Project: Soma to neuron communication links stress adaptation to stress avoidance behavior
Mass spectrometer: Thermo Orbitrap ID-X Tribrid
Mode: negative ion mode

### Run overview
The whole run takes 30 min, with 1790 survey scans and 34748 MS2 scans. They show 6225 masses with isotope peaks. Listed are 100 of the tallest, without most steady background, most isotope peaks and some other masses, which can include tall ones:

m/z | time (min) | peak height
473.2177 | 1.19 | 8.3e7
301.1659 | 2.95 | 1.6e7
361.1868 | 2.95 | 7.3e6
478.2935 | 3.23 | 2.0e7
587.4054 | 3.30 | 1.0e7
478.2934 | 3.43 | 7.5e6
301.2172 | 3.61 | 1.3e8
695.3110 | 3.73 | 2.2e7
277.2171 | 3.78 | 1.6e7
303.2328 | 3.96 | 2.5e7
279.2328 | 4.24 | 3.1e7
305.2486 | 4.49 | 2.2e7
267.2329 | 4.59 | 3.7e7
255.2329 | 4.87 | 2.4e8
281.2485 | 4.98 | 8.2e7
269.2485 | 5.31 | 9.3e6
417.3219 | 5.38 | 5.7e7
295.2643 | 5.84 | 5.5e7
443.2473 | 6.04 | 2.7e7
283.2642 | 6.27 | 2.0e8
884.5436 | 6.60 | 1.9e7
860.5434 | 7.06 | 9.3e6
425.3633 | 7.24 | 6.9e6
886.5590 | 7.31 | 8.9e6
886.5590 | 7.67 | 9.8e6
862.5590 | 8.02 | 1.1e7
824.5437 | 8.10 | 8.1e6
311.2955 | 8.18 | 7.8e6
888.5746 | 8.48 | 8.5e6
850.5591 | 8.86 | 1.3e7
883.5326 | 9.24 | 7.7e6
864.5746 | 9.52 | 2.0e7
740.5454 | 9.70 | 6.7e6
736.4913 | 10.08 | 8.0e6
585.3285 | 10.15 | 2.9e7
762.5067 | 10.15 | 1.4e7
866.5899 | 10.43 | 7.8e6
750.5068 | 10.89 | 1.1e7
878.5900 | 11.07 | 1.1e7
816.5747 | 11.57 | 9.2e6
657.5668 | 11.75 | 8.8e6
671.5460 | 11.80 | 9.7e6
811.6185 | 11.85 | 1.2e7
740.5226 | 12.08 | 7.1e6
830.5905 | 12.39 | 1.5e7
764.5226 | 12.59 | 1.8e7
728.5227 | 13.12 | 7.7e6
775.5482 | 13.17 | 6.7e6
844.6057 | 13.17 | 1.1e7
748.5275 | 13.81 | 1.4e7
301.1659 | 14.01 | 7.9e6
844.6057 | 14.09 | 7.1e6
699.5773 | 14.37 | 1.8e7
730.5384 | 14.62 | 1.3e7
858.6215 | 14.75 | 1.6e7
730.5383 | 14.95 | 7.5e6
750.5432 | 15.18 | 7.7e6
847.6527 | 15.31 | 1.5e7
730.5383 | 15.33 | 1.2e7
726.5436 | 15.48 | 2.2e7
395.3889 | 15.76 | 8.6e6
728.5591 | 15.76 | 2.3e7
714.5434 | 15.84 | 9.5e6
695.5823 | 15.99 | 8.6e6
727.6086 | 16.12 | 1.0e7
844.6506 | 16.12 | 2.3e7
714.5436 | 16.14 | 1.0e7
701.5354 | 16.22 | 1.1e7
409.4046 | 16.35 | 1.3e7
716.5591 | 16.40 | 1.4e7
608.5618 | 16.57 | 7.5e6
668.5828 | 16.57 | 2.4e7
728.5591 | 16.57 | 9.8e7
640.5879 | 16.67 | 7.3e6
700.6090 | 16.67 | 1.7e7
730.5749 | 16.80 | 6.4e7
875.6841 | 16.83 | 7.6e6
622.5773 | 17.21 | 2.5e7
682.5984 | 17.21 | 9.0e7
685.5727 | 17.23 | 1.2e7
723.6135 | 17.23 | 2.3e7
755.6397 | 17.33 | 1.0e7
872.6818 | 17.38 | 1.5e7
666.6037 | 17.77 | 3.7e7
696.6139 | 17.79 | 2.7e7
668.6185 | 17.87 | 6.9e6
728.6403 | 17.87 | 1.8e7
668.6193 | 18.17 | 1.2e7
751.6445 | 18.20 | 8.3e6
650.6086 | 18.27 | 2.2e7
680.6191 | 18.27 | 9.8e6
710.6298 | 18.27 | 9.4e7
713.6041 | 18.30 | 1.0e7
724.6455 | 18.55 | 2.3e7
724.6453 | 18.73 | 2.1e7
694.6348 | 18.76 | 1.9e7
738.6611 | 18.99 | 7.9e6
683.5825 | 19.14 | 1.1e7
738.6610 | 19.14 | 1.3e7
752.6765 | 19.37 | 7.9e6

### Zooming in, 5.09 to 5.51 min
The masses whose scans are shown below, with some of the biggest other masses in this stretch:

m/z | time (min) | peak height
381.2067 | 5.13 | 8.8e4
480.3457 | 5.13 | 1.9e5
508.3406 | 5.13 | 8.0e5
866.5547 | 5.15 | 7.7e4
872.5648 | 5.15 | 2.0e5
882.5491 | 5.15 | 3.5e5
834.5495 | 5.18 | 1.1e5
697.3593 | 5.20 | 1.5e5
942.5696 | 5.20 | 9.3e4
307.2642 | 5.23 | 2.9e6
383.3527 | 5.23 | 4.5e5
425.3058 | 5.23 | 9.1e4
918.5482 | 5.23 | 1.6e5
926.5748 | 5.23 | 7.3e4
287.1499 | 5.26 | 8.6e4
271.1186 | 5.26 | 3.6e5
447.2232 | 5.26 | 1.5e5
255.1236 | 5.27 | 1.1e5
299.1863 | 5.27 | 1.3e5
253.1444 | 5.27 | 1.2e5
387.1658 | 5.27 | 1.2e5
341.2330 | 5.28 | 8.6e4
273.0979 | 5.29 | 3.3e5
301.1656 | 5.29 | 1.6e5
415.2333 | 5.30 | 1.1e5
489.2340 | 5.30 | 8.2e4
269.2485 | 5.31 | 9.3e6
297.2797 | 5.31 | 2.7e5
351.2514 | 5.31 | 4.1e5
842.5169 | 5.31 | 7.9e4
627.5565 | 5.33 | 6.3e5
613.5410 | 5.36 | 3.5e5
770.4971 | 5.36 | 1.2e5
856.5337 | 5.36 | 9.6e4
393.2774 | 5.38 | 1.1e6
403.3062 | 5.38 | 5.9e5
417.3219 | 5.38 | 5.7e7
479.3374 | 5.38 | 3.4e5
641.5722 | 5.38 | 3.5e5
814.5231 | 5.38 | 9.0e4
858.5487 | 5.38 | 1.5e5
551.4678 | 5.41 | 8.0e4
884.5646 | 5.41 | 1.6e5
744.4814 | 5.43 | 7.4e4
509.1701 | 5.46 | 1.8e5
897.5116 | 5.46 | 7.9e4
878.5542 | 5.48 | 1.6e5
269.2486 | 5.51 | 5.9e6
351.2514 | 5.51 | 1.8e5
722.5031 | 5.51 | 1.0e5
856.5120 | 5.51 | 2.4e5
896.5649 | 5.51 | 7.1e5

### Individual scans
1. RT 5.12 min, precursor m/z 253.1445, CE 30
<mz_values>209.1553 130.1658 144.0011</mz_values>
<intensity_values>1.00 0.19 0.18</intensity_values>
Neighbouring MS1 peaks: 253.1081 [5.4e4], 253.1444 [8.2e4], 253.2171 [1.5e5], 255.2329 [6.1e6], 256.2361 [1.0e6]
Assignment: Tentative composition C14H21O4-. The spectrum may be mixed.
Structure candidates for C14H22O4 [M-H]-, most likely first:
C=C1C(=O)OC(CCCCCCCC)C1C(=O)O: 26%
not listed: 74%
Assigned peaks:
m/z 209.1553 C13H21O2-

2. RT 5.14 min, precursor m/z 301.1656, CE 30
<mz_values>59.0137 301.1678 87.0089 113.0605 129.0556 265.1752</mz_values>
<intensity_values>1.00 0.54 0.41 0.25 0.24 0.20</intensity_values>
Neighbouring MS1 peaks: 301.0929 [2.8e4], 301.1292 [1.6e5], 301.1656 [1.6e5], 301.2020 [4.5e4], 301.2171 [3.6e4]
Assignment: Tentative formulas, best first: C15H25O6-, score 0.84. Under C15H25O6-: assigned ions: 129.0556 C6H9O3-, 113.0605 C6H9O2-, 87.0089 C3H3O3-, 59.0137 C2H3O2-. The spectrum may be mixed.

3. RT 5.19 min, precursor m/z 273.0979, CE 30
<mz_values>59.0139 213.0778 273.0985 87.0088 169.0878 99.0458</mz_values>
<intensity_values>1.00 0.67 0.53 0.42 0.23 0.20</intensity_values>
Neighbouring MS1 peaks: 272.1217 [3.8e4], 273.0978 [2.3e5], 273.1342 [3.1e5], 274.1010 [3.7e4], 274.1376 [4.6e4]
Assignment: Ion formula C12H17O7-; adduct and structure open.
Assigned peaks:
m/z 59.0139 C2H3O2-
m/z 87.0088 C3H3O3-
m/z 99.0458 C5H7O2-
m/z 169.0878 C9H13O3-
m/z 273.0985 C12H17O7- (precursor)

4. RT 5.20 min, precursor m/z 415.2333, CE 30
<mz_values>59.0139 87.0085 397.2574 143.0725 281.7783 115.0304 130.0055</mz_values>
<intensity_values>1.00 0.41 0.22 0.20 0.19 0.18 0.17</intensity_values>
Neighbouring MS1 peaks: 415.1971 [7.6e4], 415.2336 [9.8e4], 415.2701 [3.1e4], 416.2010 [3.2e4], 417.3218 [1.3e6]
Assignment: Ion formula C21H35O8-; adduct and structure open.
Assigned peaks:
m/z 59.0139 C2H3O2-
m/z 87.0085 C3H3O3-

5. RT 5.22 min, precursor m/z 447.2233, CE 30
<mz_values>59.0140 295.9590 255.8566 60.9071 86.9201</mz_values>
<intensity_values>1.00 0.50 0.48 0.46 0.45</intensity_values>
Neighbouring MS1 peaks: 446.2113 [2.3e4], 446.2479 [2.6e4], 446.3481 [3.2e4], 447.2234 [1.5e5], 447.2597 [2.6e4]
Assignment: Ion formula C21H35O10-; adduct and structure open. This scan alone may not settle the call. Some main peaks are unassigned, so the spectrum may be mixed.

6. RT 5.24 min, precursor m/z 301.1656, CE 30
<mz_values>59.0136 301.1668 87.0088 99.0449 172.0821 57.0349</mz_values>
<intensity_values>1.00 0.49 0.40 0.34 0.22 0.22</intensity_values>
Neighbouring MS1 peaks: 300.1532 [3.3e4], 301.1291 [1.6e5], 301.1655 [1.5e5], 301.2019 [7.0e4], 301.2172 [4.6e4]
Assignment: Ion formula C15H25O6-; adduct and structure open.
Assigned peaks:
m/z 57.0349 C3H5O-
m/z 59.0136 C2H3O2-
m/z 87.0088 C3H3O3-
m/z 99.0449 C5H7O2-
m/z 301.1668 C15H25O6- (precursor)

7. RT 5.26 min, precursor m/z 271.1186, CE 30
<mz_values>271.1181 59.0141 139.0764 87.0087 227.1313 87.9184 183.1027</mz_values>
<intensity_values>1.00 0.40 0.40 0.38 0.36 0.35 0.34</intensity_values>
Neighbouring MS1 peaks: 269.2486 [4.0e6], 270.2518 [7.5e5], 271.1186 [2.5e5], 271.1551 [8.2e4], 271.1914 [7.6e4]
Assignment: Ion formula C13H19O6-; adduct and structure open.
Assigned peaks:
m/z 59.0141 C2H3O2-
m/z 87.0087 C3H3O3-
m/z 139.0764 C8H11O2-
m/z 183.1027 C10H15O3-
m/z 271.1181 C13H19O6- (precursor)

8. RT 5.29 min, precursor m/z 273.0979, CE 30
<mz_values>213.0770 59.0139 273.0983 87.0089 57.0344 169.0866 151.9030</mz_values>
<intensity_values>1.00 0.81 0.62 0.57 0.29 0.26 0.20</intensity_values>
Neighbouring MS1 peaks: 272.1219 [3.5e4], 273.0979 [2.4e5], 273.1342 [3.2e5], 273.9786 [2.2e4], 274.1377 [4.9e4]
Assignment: Ion formula C12H17O7-; adduct and structure open.
Assigned peaks:
m/z 57.0344 C3H5O-
m/z 59.0139 C2H3O2-
m/z 87.0089 C3H3O3-
m/z 169.0866 C9H13O3-
m/z 213.0770 C10H13O5-
m/z 273.0983 C12H17O7- (precursor)

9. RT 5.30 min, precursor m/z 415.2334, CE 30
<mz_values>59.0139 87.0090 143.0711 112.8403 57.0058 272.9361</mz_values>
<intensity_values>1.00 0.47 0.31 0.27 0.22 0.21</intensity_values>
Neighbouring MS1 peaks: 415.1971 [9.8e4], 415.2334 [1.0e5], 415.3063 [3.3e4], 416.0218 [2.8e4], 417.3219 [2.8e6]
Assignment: Ion formula C21H35O8-; adduct and structure open.
Assigned peaks:
m/z 59.0139 C2H3O2-
m/z 87.0090 C3H3O3-
m/z 143.0711 C7H11O3-

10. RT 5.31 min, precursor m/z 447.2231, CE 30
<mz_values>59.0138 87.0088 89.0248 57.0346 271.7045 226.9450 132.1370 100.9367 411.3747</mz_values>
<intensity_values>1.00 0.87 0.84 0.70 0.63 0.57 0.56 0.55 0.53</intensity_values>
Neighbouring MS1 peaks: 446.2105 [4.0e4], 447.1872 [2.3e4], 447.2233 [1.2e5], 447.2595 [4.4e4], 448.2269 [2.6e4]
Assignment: Tentative composition C21H35O10-.
Assigned peaks:
m/z 57.0346 C3H5O-
m/z 59.0138 C2H3O2-
m/z 87.0088 C3H3O3-
m/z 89.0248 C3H5O3-

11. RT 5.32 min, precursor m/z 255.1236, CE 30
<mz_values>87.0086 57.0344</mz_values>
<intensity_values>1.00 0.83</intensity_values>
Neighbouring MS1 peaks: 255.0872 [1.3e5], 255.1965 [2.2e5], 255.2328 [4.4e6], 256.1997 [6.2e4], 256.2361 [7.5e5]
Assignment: Ion formula C13H19O5-; adduct and structure open.
Assigned peaks:
m/z 57.0344 C3H5O-
m/z 87.0086 C3H3O3-

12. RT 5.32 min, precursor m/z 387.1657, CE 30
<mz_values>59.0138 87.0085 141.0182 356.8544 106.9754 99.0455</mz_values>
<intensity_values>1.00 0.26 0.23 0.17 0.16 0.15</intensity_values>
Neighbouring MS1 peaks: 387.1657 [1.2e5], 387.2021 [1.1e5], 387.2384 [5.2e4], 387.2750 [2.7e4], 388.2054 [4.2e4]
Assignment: Tentative composition C18H27O9-. This scan alone may not settle the call. The spectrum may be mixed.
Assigned peaks:
m/z 59.0138 C2H3O2-
m/z 87.0085 C3H3O3-
m/z 99.0455 C5H7O2-

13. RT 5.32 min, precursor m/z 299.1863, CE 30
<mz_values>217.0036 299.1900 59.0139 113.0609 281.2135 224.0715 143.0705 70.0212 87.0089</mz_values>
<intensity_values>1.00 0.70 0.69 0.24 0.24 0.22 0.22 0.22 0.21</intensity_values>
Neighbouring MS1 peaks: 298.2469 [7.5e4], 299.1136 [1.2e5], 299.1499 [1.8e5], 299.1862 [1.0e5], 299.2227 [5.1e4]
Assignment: Unassigned. The spectrum may be mixed.

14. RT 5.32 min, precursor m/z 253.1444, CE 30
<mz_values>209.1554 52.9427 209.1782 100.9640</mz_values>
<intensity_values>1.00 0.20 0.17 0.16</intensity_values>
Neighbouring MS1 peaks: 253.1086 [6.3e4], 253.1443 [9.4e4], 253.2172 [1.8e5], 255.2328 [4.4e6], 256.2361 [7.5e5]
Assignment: Tentative composition C14H21O4-. The spectrum may be mixed.
Structure candidates for C14H22O4 [M-H]-, most likely first:
C=C1C(=O)OC(CCCCCCCC)C1C(=O)O: 26%
not listed: 74%
Assigned peaks:
m/z 209.1554 C13H21O2-

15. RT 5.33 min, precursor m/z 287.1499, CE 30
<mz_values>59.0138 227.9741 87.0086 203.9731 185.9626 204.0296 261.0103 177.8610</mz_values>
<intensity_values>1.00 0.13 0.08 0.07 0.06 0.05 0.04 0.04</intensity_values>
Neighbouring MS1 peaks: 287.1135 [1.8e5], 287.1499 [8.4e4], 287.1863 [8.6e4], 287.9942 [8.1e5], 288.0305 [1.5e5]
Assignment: Tentative composition C14H23O6-. The spectrum may be mixed.
Assigned peaks:
m/z 59.0138 C2H3O2-
m/z 87.0086 C3H3O3-

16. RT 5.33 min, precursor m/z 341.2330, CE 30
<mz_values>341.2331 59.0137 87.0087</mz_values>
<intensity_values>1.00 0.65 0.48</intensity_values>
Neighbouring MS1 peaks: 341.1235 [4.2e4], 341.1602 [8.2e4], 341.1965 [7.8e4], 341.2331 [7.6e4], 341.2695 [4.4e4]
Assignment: Ion formula C19H33O5-; adduct and structure open.
Assigned peaks:
m/z 59.0137 C2H3O2-
m/z 87.0087 C3H3O3-
m/z 341.2331 C19H33O5- (precursor)

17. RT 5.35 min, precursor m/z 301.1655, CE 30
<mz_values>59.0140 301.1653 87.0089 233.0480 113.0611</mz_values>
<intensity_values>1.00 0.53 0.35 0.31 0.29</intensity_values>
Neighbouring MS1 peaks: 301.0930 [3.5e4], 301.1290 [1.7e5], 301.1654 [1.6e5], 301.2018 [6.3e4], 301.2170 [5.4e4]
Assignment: Ion formula C15H25O6-; adduct and structure open.
Assigned peaks:
m/z 59.0140 C2H3O2-
m/z 87.0089 C3H3O3-
m/z 113.0611 C6H9O2-
m/z 301.1653 C15H25O6- (precursor)

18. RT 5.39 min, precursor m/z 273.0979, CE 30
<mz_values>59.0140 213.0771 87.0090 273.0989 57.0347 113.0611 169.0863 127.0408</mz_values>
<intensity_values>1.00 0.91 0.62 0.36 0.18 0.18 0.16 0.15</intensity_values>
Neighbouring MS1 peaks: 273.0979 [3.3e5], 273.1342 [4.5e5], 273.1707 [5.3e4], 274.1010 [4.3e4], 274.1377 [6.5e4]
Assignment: Ion formula C12H17O7-; adduct and structure open.
Assigned peaks:
m/z 57.0347 C3H5O-
m/z 59.0140 C2H3O2-
m/z 87.0090 C3H3O3-
m/z 113.0611 C6H9O2-
m/z 127.0408 C6H7O3-
m/z 169.0863 C9H13O3-
m/z 213.0771 C10H13O5-
m/z 273.0989 C12H17O7- (precursor)

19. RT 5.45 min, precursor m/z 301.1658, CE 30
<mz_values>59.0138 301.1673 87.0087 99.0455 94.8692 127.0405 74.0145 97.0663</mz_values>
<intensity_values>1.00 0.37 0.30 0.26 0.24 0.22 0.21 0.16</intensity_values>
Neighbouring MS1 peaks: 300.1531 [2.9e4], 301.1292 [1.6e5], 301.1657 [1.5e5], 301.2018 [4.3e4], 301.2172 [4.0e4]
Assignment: Ion formula C15H25O6-; adduct and structure open.
Assigned peaks:
m/z 59.0138 C2H3O2-
m/z 87.0087 C3H3O3-
m/z 97.0663 C6H9O-
m/z 99.0455 C5H7O2-
m/z 127.0405 C6H7O3-
m/z 301.1673 C15H25O6- (precursor)

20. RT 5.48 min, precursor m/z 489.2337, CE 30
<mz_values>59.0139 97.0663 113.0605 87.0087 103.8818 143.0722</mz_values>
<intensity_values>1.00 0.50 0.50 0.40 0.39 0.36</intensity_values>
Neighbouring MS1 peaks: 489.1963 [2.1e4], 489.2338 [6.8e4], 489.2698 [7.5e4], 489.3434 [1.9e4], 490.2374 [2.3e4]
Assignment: Tentative composition C23H37O11-. This scan alone may not settle the call. The spectrum may be mixed.
Assigned peaks:
m/z 59.0139 C2H3O2-
m/z 87.0087 C3H3O3-
m/z 97.0663 C6H9O-
m/z 113.0605 C6H9O2-
m/z 143.0722 C7H11O3-

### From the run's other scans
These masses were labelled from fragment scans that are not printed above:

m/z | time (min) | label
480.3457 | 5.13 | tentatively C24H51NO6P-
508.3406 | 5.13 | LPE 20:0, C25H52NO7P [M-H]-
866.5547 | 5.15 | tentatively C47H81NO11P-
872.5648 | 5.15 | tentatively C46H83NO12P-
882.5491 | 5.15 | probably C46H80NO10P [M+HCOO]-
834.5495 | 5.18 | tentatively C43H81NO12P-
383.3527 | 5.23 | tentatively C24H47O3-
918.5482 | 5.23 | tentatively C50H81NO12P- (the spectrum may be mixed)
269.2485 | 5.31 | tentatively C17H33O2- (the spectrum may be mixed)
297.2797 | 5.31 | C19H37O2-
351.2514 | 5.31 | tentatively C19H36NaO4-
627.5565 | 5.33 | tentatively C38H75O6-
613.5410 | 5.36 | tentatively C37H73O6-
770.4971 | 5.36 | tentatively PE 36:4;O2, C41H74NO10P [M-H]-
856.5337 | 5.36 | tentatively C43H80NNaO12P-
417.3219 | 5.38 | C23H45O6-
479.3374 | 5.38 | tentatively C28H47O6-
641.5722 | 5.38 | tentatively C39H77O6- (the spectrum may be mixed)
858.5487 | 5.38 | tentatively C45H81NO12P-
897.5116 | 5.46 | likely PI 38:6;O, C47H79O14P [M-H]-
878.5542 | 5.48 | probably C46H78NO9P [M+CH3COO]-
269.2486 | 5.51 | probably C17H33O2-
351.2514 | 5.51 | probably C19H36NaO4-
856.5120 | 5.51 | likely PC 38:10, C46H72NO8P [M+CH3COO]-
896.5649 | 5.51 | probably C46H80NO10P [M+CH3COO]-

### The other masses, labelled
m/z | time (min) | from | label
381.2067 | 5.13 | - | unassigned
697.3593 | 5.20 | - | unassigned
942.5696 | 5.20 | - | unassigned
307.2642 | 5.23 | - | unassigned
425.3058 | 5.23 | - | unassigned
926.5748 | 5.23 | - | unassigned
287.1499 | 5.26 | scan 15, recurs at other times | tentatively C14H23O6- (the spectrum may be mixed) (perhaps background, or a peak's tail)
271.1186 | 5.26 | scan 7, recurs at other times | C13H19O6- (perhaps background, or a peak's tail)
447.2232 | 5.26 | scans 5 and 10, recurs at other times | probably C21H35O10- (the spectrum may be mixed) (perhaps background, or a peak's tail)
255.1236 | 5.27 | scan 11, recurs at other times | C13H19O5- (perhaps background, or a peak's tail)
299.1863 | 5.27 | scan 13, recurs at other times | unassigned (perhaps background, or a peak's tail)
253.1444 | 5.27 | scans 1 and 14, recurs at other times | tentatively C14H21O4- (the spectrum may be mixed) (perhaps background, or a peak's tail)
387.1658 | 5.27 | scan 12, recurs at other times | tentatively C18H27O9- (the spectrum may be mixed) (perhaps background, or a peak's tail)
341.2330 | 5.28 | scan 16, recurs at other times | C19H33O5- (perhaps background, or a peak's tail)
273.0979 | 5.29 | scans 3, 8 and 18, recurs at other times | C12H17O7- (perhaps background, or a peak's tail)
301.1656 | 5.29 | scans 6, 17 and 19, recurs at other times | C15H25O6- (perhaps background, or a peak's tail)
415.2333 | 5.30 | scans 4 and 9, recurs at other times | C21H35O8- (perhaps background, or a peak's tail)
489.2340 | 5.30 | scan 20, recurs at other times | tentatively C23H37O11- (the spectrum may be mixed) (perhaps background, or a peak's tail)
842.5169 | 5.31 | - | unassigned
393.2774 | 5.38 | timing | probably [M+Cl]- of the molecule that gives 417.3219 (C21H42O4)
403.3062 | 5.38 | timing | probably [M+HCOO]- of the molecule that gives 417.3219 (C21H42O4)
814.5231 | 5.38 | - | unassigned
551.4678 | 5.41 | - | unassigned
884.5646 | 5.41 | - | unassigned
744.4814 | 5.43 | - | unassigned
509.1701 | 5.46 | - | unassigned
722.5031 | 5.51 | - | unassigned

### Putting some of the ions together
- At 5.38 min, 3 masses probably come from one molecule, C21H42O4: 417.3219 [M+CH3COO]-, 403.3062 [M+HCOO]- and 393.2774 [M+Cl]-.